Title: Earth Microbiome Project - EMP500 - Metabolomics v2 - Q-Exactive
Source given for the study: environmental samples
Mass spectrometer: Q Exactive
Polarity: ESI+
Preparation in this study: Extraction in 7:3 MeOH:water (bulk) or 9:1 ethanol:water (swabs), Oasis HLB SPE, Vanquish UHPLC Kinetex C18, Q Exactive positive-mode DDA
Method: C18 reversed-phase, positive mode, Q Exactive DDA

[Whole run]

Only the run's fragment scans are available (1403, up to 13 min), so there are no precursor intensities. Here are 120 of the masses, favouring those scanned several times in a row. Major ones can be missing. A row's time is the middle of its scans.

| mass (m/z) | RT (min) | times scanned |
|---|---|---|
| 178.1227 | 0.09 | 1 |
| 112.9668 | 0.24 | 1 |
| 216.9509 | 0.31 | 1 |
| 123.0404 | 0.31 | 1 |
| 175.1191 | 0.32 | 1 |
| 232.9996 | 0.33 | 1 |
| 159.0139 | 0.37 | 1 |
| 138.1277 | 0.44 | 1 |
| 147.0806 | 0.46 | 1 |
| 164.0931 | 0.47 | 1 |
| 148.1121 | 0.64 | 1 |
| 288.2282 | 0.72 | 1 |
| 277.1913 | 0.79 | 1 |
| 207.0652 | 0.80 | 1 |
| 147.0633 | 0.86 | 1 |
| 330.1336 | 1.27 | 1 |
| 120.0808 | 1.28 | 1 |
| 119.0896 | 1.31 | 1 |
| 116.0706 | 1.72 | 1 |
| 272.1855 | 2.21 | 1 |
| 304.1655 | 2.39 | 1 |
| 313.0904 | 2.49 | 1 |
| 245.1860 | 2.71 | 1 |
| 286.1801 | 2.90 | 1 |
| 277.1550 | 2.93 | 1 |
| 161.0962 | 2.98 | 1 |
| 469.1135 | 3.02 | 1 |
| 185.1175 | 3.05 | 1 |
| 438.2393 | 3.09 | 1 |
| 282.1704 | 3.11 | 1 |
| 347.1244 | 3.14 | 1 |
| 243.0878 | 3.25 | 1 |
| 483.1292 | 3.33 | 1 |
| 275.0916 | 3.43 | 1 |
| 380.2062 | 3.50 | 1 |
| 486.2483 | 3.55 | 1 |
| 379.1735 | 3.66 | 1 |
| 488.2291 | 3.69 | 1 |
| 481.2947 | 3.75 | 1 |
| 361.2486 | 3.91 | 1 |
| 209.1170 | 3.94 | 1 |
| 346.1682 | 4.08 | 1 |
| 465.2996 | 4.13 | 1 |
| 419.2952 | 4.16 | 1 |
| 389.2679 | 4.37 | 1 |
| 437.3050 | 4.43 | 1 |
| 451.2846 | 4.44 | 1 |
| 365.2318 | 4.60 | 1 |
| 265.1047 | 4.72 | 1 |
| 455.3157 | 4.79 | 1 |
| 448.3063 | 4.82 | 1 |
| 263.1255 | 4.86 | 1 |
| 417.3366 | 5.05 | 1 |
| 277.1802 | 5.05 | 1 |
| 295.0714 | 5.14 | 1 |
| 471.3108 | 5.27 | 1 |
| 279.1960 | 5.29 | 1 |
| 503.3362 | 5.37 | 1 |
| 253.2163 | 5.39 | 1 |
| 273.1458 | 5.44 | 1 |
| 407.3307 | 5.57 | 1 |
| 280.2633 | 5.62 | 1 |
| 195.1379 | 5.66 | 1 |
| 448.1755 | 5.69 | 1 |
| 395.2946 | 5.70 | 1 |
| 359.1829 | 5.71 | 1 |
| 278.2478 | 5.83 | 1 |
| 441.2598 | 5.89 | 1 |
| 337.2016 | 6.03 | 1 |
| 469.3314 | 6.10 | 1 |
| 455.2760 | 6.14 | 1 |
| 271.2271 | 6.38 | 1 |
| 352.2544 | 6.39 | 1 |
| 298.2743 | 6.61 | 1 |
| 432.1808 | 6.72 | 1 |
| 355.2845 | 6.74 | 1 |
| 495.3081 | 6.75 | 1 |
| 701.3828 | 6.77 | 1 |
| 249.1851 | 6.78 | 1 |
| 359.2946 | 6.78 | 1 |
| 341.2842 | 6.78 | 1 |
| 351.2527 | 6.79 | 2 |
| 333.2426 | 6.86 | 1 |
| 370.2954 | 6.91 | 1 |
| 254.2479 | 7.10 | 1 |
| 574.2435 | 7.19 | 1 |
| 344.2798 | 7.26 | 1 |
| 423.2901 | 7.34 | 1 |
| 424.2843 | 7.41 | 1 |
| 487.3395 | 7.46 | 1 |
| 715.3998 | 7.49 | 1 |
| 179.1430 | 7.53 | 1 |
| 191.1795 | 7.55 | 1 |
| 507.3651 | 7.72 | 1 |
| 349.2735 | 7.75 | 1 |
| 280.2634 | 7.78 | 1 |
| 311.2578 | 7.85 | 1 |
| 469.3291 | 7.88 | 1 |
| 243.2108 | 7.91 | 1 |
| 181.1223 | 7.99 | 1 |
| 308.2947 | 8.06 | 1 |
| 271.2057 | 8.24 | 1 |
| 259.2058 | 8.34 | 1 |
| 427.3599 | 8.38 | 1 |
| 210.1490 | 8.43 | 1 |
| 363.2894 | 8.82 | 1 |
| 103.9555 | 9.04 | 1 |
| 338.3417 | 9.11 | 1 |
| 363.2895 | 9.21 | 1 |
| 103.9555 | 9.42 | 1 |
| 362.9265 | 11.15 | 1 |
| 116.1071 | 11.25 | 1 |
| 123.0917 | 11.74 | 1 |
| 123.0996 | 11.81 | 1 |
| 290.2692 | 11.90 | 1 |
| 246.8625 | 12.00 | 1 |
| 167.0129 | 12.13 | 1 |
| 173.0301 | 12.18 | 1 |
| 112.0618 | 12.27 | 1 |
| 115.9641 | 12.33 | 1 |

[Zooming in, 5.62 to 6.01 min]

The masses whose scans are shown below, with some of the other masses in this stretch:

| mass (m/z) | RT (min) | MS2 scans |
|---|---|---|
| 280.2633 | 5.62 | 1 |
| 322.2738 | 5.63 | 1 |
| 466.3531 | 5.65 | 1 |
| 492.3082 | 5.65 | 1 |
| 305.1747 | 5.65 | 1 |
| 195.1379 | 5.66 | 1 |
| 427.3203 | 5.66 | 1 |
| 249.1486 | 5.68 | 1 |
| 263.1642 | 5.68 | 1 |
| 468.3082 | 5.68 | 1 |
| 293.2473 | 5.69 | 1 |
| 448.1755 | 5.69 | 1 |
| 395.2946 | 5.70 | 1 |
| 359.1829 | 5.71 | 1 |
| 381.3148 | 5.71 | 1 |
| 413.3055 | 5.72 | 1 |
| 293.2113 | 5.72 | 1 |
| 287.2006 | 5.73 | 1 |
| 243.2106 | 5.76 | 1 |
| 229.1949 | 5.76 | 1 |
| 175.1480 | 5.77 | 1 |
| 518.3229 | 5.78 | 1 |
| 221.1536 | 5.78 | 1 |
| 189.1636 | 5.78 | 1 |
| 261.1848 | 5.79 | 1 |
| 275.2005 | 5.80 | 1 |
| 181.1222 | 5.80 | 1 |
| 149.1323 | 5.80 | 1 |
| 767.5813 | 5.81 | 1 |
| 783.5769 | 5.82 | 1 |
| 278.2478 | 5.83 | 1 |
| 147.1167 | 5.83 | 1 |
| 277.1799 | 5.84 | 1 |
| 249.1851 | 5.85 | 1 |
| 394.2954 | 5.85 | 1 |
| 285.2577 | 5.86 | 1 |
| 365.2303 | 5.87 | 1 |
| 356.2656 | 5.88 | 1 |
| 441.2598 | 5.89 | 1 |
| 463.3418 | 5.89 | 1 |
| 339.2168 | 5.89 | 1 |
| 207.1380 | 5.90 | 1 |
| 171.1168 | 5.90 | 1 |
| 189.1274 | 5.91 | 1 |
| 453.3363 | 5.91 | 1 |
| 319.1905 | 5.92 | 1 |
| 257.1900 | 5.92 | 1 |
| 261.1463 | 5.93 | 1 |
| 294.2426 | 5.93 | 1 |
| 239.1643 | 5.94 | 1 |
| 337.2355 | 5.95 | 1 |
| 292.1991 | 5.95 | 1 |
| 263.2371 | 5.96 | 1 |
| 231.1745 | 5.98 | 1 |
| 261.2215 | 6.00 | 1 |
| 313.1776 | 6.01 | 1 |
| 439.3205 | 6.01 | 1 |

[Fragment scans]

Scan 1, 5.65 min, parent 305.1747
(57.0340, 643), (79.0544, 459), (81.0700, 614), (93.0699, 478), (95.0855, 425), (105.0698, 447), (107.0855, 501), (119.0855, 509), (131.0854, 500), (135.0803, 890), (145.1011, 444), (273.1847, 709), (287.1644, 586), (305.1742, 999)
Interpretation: Ion formula C18H25O4+; adduct and structure open.
Assigned peaks: 57.0340: C3H5O+; 79.0544: C6H7+; 81.0700: C6H9+; 93.0699: C7H9+; 95.0855: C7H11+; 105.0698: C8H9+; 107.0855: C8H11+ loss of C10H14O4; 119.0855: C9H11+ loss of C9H14O4; 135.0803: C9H11O+ loss of C9H14O3; 287.1644: C18H23O3+ loss of H2O; 305.1742: C18H25O4+ precursor

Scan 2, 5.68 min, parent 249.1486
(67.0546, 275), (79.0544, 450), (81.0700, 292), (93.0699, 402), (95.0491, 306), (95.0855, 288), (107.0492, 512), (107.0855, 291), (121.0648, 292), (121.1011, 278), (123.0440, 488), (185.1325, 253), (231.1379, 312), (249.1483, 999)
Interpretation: Ion formula C15H21O3+; adduct and structure open.
Assigned peaks: 67.0546: C5H7+ loss of C10H14O3; 79.0544: C6H7+ loss of C9H14O3; 81.0700: C6H9+ loss of C9H12O3; 93.0699: C7H9+ loss of C8H12O3; 95.0491: C6H7O+ loss of C9H14O2; 95.0855: C7H11+ loss of C8H10O3; 107.0492: C7H7O+ loss of C8H14O2; 107.0855: C8H11+ loss of C7H10O3; 121.0648: C8H9O+ loss of C7H12O2; 123.0440: C7H7O2+ loss of C8H14O; 185.1325: C14H17+ loss of CH2O2 + H2O; 231.1379: C15H19O2+ loss of H2O; 249.1483: C15H21O3+ precursor

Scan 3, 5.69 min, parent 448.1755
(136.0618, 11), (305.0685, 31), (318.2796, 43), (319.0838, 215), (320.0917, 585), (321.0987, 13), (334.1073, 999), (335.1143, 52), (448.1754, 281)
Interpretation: Best formula C26H25NO6 as [M+H]+; not identified further.
Assigned peaks: 319.0838: C19H13NO4+•; 320.0917: C19H14NO4+ loss of C7H12O2; 334.1073: C20H16NO4+ loss of C6H10O2; 448.1754: C26H26NO6+ precursor

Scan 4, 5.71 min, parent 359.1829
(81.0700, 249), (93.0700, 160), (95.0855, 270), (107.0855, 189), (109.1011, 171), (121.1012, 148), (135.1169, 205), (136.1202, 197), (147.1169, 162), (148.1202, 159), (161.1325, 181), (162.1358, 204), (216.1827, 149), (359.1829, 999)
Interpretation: Ion formula C19H28NaO5+; adduct and structure open. Another ion of the same compound would help confirm this.
Assigned peaks: 81.0700: C6H9+; 93.0700: C7H9+; 95.0855: C7H11+; 107.0855: C8H11+; 109.1011: C8H13+; 161.1325: C12H17+ loss of C7H11NaO5; 359.1829: C19H28NaO5+ precursor

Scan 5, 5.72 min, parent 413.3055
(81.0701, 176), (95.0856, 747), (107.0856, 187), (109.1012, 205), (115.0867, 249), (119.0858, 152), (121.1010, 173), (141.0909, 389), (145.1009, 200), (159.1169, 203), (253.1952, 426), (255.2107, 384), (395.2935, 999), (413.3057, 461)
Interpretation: Ion formula C27H41O3+; adduct and structure open. Likely class: Steroids and steroid derivatives.
Assigned peaks: 81.0701: C6H9+; 95.0856: C7H11+; 107.0856: C8H11+; 109.1012: C8H13+; 119.0858: C9H11+; 141.0909: C8H13O2+; 159.1169: C12H15+; 253.1952: C19H25+ loss of C8H16O3; 255.2107: C19H27+ loss of C8H14O3; 395.2935: C27H39O2+ loss of H2O; 413.3057: C27H41O3+ precursor

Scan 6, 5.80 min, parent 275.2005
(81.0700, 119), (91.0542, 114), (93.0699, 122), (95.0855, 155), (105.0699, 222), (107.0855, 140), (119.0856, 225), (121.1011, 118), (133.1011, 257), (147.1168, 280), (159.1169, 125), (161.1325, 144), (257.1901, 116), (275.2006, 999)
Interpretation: Ion formula C18H27O2+; adduct and structure open. Likely class: Fatty Acyls.
Assigned peaks: 81.0700: C6H9+ loss of C12H18O2; 91.0542: C7H7+ loss of C11H20O2; 93.0699: C7H9+ loss of C11H18O2; 95.0855: C7H11+ loss of C11H16O2; 105.0699: C8H9+ loss of C10H18O2; 107.0855: C8H11+ loss of C10H16O2; 119.0856: C9H11+ loss of C9H16O2; 159.1169: C12H15+ loss of C6H12O2; 161.1325: C12H17+ loss of C6H10O2; 257.1901: C18H25O+ loss of H2O; 275.2006: C18H27O2+ precursor

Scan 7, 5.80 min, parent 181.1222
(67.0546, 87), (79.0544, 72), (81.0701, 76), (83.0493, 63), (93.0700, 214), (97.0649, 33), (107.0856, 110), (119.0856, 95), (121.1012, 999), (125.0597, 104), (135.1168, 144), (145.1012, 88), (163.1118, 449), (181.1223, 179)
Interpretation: Ion C11H17O2+, likely [M+H]+ of C11H16O2; structure open.
Assigned peaks: 67.0546: C5H7+ loss of C6H10O2; 79.0544: C6H7+ loss of C5H10O2; 81.0701: C6H9+ loss of C5H8O2; 83.0493: C5H7O+ loss of C6H10O; 93.0700: C7H9+ loss of C4H8O2; 107.0856: C8H11+ loss of C3H6O2; 119.0856: C9H11+ loss of C2H6O2; 125.0597: C7H9O2+ loss of C4H8; 163.1118: C11H15O+ loss of H2O; 181.1223: C11H17O2+ precursor

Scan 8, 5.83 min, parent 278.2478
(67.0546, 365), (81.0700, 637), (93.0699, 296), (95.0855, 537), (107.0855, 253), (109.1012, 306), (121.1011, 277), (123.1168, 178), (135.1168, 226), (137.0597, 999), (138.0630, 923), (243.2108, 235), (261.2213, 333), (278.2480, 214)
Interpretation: Ion formula C18H32NO+; adduct and structure open. A better scan would help confirm this.
Assigned peaks: 67.0546: C5H7+; 81.0700: C6H9+ loss of C12H23NO; 93.0699: C7H9+ loss of C11H23NO; 95.0855: C7H11+ loss of C11H21NO; 107.0855: C8H11+ loss of C10H21NO; 109.1012: C8H13+ loss of C10H19NO; 123.1168: C9H15+ loss of C9H17NO; 243.2108: C18H27+ loss of H2O + NH3; 261.2213: C18H29O+ loss of NH3; 278.2480: C18H32NO+ precursor

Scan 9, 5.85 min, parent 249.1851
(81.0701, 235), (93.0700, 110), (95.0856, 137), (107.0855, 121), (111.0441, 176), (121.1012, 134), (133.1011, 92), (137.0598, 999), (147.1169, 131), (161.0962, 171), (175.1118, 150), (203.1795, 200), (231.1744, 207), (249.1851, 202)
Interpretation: Ion formula C16H25O2+; adduct and structure open.
Assigned peaks: 81.0701: C6H9+ loss of C10H16O2; 93.0700: C7H9+ loss of C9H16O2; 95.0856: C7H11+ loss of C9H14O2; 107.0855: C8H11+ loss of C8H14O2; 111.0441: C6H7O2+ loss of C10H18; 137.0598: C8H9O2+ loss of C8H16; 161.0962: C11H13O+ loss of C5H12O; 175.1118: C12H15O+ loss of C4H10O; 203.1795: C15H23+ loss of CH2O2; 231.1744: C16H23O+ loss of H2O; 249.1851: C16H25O2+ precursor

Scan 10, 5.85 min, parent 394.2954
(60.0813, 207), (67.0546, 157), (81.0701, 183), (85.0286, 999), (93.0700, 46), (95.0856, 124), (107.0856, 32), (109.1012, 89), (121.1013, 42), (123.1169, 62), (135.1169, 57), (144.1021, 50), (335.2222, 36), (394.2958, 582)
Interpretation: [M+H]+ of CAR 16:3, C23H39NO4 (rule-based lipid annotation). Double-bond position and branching are not determined.
Assigned peaks: 60.0813: C3H10N+; 67.0546: C5H7+; 81.0701: C6H9+; 85.0286: C4H5O2+; 93.0700: C7H9+; 95.0856: C7H11+; 109.1012: C8H13+; 123.1169: C9H15+; 144.1021: C7H14NO2+; 394.2958: C23H40NO4+ precursor

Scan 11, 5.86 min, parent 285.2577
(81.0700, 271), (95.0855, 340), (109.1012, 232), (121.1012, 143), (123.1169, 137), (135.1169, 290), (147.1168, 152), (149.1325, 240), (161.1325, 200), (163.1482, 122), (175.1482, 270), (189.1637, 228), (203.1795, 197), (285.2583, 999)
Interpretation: Ion formula C21H33+; adduct and structure open. Likely class: Steroids and steroid derivatives.
Assigned peaks: 81.0700: C6H9+; 95.0855: C7H11+ loss of C14H22; 109.1012: C8H13+ loss of C13H20; 123.1169: C9H15+ loss of C12H18; 149.1325: C11H17+ loss of C10H16; 161.1325: C12H17+ loss of C9H16; 163.1482: C12H19+ loss of C9H14; 175.1482: C13H19+ loss of C8H14; 189.1637: C14H21+ loss of C7H12; 203.1795: C15H23+ loss of C6H10; 285.2583: C21H33+ precursor
Ranked candidates: pregnanediol, CC(O)C1CCC2C3CCC4CC(O)CCC4(C)C3CCC12C as [M+H-2H2O]+: 46%; 5alpha-pregnene-3beta-ol, C=CC1CCC2C3CCC4CC(O)CCC4(C)C3CCC12C as [M+H-H2O]+: 4%; not listed: 50%

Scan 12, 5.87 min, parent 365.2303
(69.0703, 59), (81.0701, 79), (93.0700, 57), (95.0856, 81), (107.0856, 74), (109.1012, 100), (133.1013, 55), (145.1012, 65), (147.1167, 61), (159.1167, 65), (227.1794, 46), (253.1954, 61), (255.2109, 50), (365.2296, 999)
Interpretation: Best ion formula, uncertain: C19H34NaO5+. Another ion of the same compound would help confirm this.
Assigned peaks: 69.0703: C5H9+; 81.0701: C6H9+; 93.0700: C7H9+; 95.0856: C7H11+; 107.0856: C8H11+; 109.1012: C8H13+; 159.1167: C12H15+; 227.1794: C17H23+; 365.2296: C19H34NaO5+ precursor

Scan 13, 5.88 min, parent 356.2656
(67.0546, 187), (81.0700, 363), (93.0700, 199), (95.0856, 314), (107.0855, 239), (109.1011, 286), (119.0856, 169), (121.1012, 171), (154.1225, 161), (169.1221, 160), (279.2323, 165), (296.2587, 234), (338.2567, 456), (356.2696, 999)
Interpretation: Best ion formula, uncertain: C24H35O2+. What was isolated is the M+1 isotope of that ion.

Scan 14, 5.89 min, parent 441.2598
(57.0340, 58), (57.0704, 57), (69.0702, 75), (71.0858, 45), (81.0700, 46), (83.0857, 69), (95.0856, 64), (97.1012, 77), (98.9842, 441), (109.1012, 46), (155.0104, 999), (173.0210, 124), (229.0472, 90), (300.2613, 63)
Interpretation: A weak lead: LPG O-14:1, C20H41O8P, [M+H]+.
Assigned peaks: 57.0340: C3H5O+; 57.0704: C4H9+; 69.0702: C5H9+; 71.0858: C5H11+; 81.0700: C6H9+; 83.0857: C6H11+; 95.0856: C7H11+; 97.1012: C7H13+; 98.9842: H4O4P+; 109.1012: C8H13+; 155.0104: C3H8O5P+; 173.0210: C3H10O6P+; 229.0472: C6H14O7P+

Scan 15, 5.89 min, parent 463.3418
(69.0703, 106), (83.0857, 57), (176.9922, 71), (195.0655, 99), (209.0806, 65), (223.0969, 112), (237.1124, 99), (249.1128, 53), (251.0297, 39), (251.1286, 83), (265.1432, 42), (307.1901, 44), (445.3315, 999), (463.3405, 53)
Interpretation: Ion formula C28H47O5+; adduct and structure open.
Assigned peaks: 69.0703: C5H9+; 83.0857: C6H11+; 195.0655: C10H11O4+; 209.0806: C11H13O4+; 223.0969: C12H15O4+; 237.1124: C13H17O4+; 249.1128: C14H17O4+; 251.1286: C14H19O4+; 265.1432: C15H21O4+ loss of C13H26O; 307.1901: C18H27O4+ loss of C10H20O; 445.3315: C28H45O4+ loss of H2O; 463.3405: C28H47O5+ precursor

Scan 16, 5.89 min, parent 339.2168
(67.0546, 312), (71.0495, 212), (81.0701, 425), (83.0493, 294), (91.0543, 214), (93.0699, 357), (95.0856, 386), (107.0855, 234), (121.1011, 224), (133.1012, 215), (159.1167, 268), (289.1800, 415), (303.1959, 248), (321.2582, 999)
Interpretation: Ion formula C19H31O5+; adduct and structure open.
Assigned peaks: 67.0546: C5H7+; 71.0495: C4H7O+; 81.0701: C6H9+; 83.0493: C5H7O+; 91.0543: C7H7+; 93.0699: C7H9+; 95.0856: C7H11+; 107.0855: C8H11+; 159.1167: C12H15+ loss of C7H16O5; 289.1800: C18H25O3+; 303.1959: C19H27O3+ loss of 2 H2O

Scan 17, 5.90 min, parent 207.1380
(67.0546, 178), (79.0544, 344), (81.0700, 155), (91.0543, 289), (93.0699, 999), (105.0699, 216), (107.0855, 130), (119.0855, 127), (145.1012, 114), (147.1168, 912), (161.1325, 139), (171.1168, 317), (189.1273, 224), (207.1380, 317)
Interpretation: Ion formula C13H19O2+; adduct and structure open.
Assigned peaks: 67.0546: C5H7+ loss of C8H12O2; 79.0544: C6H7+ loss of C7H12O2; 81.0700: C6H9+ loss of C7H10O2; 91.0543: C7H7+ loss of C6H12O2; 93.0699: C7H9+ loss of C6H10O2; 105.0699: C8H9+ loss of C5H10O2; 107.0855: C8H11+ loss of C5H8O2; 119.0855: C9H11+ loss of C4H8O2; 161.1325: C12H17+ loss of CH2O2; 171.1168: C13H15+ loss of 2 H2O; 189.1273: C13H17O+ loss of H2O; 207.1380: C13H19O2+ precursor

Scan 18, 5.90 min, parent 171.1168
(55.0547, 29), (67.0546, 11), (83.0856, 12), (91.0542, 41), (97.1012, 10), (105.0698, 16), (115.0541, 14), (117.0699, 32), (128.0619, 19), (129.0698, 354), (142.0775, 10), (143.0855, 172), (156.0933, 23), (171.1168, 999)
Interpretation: Ion formula C13H15+; adduct and structure open.
Assigned peaks: 55.0547: C4H7+ loss of C9H8; 91.0542: C7H7+ loss of C6H8; 105.0698: C8H9+ loss of C5H6; 117.0699: C9H9+ loss of C4H6; 129.0698: C10H9+ loss of C3H6; 143.0855: C11H11+ loss of C2H4; 171.1168: C13H15+ precursor

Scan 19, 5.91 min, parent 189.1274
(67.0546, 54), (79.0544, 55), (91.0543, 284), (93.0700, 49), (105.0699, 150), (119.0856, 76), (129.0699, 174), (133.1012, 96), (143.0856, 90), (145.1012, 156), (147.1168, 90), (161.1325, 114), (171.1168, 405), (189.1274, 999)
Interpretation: Level 3: related to the [M+H-2H2O]+ ion of Dihydrojasmonic Acid, CCCCCC1C(=O)CCC1CC(=O)O, with +C (+12.0000 Da). Ion formula C13H17O+. Treat the relationship as a lead only.
Assigned peaks: 67.0546: C5H7+ loss of C8H10O; 79.0544: C6H7+ loss of C7H10O; 91.0543: C7H7+ loss of C6H10O; 93.0700: C7H9+ loss of C6H8O; 105.0699: C8H9+ loss of C5H8O; 119.0856: C9H11+ loss of C4H6O; 129.0699: C10H9+ loss of C3H8O; 143.0856: C11H11+ loss of C2H6O; 161.1325: C12H17+ loss of CO; 171.1168: C13H15+ loss of H2O; 189.1274: C13H17O+ precursor

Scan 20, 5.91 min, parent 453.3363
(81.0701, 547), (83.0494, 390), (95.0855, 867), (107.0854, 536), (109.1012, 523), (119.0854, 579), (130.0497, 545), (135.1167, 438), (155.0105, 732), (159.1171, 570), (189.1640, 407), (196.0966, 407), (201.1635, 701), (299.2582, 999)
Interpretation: Ion formula C30H45O3+; adduct and structure open.
Assigned peaks: 81.0701: C6H9+; 83.0494: C5H7O+; 95.0855: C7H11+; 107.0854: C8H11+; 109.1012: C8H13+; 119.0854: C9H11+; 159.1171: C12H15+; 189.1640: C14H21+; 201.1635: C15H21+; 299.2582: C18H35O3+ loss of C12H10
Ranked candidates for C30H46O4 [M+H-H2O]+: enoxolone, CC1(C(=O)O)CCC2(C)CCC3(C)C(=CC(=O)C4C5(C)CCC(O)C(C)(C)C5CCC43C)C2C1: 11%; not listed: 89%

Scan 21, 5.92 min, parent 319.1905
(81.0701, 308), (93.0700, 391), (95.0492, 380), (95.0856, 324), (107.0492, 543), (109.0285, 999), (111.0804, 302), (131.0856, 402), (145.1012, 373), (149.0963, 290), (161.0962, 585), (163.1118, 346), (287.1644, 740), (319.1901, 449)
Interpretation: Ion formula C19H27O4+; adduct and structure open.
Assigned peaks: 81.0701: C6H9+; 93.0700: C7H9+; 95.0492: C6H7O+; 95.0856: C7H11+; 107.0492: C7H7O+; 109.0285: C6H5O2+; 111.0804: C7H11O+; 149.0963: C10H13O+ loss of C9H14O3; 161.0962: C11H13O+ loss of C8H14O3; 163.1118: C11H15O+ loss of C8H12O3; 287.1644: C18H23O3+ loss of CH4O; 319.1901: C19H27O4+ precursor

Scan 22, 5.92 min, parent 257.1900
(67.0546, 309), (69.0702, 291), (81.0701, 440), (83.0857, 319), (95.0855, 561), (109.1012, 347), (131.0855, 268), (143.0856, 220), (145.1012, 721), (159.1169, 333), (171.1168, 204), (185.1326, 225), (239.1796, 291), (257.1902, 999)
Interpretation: Ion formula C18H25O+; adduct and structure open.
Assigned peaks: 67.0546: C5H7+ loss of C13H18O; 69.0702: C5H9+ loss of C13H16O; 81.0701: C6H9+ loss of C12H16O; 83.0857: C6H11+ loss of C12H14O; 95.0855: C7H11+ loss of C11H14O; 109.1012: C8H13+ loss of C10H12O; 143.0856: C11H11+ loss of C7H14O; 159.1169: C12H15+ loss of C6H10O; 171.1168: C13H15+ loss of C5H10O; 185.1326: C14H17+ loss of C4H8O; 239.1796: C18H23+ loss of H2O; 257.1902: C18H25O+ precursor

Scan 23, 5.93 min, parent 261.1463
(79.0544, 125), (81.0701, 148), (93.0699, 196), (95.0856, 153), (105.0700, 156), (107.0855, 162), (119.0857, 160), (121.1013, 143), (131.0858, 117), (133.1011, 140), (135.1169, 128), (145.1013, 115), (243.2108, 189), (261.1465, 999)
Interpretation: Best ion formula, uncertain: C14H22NaO3+.
Assigned peaks: 79.0544: C6H7+ loss of C8H15NaO3; 81.0701: C6H9+ loss of C8H13NaO3; 93.0699: C7H9+ loss of C7H13NaO3; 95.0856: C7H11+ loss of C7H11NaO3; 105.0700: C8H9+ loss of C6H13NaO3; 107.0855: C8H11+ loss of C6H11NaO3; 119.0857: C9H11+ loss of C5H11NaO3; 261.1465: C14H22NaO3+ precursor

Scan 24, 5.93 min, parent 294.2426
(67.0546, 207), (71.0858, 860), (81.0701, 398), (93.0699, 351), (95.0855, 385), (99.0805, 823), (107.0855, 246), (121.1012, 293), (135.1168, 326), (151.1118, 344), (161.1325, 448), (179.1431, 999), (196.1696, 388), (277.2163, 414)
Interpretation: Ion formula C18H32NO2+; adduct and structure open.
Assigned peaks: 67.0546: C5H7+; 71.0858: C5H11+; 81.0701: C6H9+; 93.0699: C7H9+; 95.0855: C7H11+ loss of C11H21NO2; 99.0805: C6H11O+ loss of C12H21NO; 107.0855: C8H11+ loss of C10H21NO2; 151.1118: C10H15O+ loss of C8H17NO; 161.1325: C12H17+ loss of C6H15NO2; 179.1431: C12H19O+ loss of C6H13NO; 196.1696: C12H22NO+ loss of C6H10O; 277.2163: C18H29O2+ loss of NH3

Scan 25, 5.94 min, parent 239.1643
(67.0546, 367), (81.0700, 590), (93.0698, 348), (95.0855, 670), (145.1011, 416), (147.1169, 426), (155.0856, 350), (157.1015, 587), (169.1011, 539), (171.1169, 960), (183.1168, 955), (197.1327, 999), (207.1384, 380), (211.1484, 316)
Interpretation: Ion formula C14H23O3+; adduct and structure open.
Assigned peaks: 67.0546: C5H7+ loss of C9H16O3; 81.0700: C6H9+ loss of C8H14O3; 93.0698: C7H9+ loss of C7H14O3; 95.0855: C7H11+ loss of C7H12O3; 155.0856: C12H11+; 157.1015: C12H13+; 169.1011: C13H13+; 171.1169: C13H15+; 207.1384: C13H19O2+ loss of CH4O

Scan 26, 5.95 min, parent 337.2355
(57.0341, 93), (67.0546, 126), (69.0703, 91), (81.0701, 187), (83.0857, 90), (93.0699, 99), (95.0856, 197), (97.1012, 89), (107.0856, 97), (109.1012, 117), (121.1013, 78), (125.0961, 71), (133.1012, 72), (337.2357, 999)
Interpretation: Ion C18H34NaO4+, likely [M+Na]+ of C18H34O4; structure open. A better scan would help confirm this.
Assigned peaks: 57.0341: C3H5O+; 67.0546: C5H7+; 69.0703: C5H9+; 81.0701: C6H9+; 83.0857: C6H11+; 93.0699: C7H9+; 95.0856: C7H11+; 97.1012: C7H13+; 107.0856: C8H11+; 109.1012: C8H13+; 125.0961: C8H13O+; 337.2357: C18H34NaO4+ precursor

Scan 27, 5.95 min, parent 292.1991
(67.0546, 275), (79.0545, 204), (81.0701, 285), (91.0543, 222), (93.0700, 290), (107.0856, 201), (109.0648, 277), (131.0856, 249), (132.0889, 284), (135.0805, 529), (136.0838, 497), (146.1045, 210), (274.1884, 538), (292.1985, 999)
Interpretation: Ion C18H27O3+, likely [M+H]+ of C18H26O3; structure open. What was isolated is the M+1 isotope of that ion.

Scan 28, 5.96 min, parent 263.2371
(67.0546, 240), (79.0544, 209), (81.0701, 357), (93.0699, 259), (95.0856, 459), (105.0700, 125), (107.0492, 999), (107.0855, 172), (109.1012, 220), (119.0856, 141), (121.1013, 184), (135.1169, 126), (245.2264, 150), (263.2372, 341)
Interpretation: Ion formula C18H31O+; adduct and structure open. Likely class: Fatty Acyls.
Assigned peaks: 67.0546: C5H7+ loss of C13H24O; 79.0544: C6H7+ loss of C12H24O; 81.0701: C6H9+ loss of C12H22O; 93.0699: C7H9+ loss of C11H22O; 95.0856: C7H11+ loss of C11H20O; 105.0700: C8H9+ loss of C10H22O; 107.0492: C7H7O+ loss of C11H24; 107.0855: C8H11+ loss of C10H20O; 109.1012: C8H13+ loss of C10H18O; 119.0856: C9H11+ loss of C9H20O; 245.2264: C18H29+ loss of H2O; 263.2372: C18H31O+ precursor

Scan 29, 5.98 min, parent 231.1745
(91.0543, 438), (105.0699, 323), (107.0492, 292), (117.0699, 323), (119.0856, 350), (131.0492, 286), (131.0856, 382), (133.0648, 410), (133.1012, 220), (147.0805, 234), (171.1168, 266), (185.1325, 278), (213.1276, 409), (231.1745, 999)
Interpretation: Ion formula C16H23O+; adduct and structure open.
Assigned peaks: 91.0543: C7H7+ loss of C9H16O; 105.0699: C8H9+ loss of C8H14O; 107.0492: C7H7O+ loss of C9H16; 117.0699: C9H9+ loss of C7H14O; 119.0856: C9H11+ loss of C7H12O; 131.0492: C9H7O+ loss of C7H16; 133.0648: C9H9O+ loss of C7H14; 147.0805: C10H11O+ loss of C6H12; 171.1168: C13H15+ loss of C3H8O; 185.1325: C14H17+ loss of C2H6O; 231.1745: C16H23O+ precursor

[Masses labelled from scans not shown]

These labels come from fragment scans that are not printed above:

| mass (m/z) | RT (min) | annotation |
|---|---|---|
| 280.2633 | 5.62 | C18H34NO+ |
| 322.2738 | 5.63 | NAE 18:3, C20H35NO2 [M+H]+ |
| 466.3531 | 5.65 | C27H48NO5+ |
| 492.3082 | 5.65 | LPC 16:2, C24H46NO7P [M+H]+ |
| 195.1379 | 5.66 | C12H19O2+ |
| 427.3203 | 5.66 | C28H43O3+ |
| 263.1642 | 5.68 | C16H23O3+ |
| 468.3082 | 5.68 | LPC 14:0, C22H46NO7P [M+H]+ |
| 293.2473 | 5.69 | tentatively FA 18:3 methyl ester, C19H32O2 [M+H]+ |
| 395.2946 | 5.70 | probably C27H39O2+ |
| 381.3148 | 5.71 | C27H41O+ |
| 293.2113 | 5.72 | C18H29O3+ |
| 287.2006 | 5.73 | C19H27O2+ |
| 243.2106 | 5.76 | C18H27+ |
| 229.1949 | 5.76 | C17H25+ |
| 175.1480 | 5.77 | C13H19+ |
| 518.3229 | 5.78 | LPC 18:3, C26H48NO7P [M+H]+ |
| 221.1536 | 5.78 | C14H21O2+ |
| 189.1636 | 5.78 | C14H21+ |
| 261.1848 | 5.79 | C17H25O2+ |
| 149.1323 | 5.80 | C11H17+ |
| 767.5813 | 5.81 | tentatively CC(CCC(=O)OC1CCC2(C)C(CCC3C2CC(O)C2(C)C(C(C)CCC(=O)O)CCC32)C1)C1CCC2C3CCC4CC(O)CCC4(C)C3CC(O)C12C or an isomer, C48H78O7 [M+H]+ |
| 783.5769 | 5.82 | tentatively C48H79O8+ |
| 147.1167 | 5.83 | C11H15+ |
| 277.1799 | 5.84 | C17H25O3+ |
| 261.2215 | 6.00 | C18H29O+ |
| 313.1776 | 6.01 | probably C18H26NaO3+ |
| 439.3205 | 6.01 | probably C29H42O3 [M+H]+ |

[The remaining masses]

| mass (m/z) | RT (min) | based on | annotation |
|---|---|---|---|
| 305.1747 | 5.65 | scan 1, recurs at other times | C18H25O4+ (perhaps background, or a peak's tail) |
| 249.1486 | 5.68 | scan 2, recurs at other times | C15H21O3+ (perhaps background, or a peak's tail) |
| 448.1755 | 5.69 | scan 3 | probably C26H25NO6 [M+H]+ |
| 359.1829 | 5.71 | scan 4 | probably C19H28NaO5+ |
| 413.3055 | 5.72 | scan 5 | C27H41O3+ |
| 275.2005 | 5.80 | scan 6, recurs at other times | C18H27O2+ (perhaps background, or a peak's tail) |
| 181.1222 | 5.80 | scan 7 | probably C11H16O2 [M+H]+ |
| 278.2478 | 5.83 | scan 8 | probably C18H32NO+ |
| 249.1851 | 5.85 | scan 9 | C16H25O2+ |
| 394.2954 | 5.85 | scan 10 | CAR 16:3, C23H39NO4 [M+H]+ |
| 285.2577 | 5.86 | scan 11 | C21H33+ |
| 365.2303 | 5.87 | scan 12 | tentatively C19H34NaO5+ |
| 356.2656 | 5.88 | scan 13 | perhaps an isotope peak of C24H35O2+ |
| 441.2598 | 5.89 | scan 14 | tentatively LPG O-14:1, C20H41O8P [M+H]+ |
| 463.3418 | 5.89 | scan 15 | C28H47O5+ |
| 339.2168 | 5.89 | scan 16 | C19H31O5+ |
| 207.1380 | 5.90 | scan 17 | C13H19O2+ |
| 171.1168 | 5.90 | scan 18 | C13H15+ |
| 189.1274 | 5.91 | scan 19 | C13H17O+ |
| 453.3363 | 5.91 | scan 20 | C30H45O3+ |
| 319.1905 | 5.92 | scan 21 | C19H27O4+ |
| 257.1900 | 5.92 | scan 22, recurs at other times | C18H25O+ (perhaps background, or a peak's tail) |
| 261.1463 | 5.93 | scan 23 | tentatively C14H22NaO3+ |
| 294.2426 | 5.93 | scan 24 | C18H32NO2+ |
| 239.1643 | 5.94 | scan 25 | C14H23O3+ |
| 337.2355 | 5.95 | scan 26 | probably C18H34O4 [M+Na]+ |
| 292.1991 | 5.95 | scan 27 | perhaps an isotope peak of C18H27O3+ |
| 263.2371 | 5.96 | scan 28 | C18H31O+ |
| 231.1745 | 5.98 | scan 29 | C16H23O+ |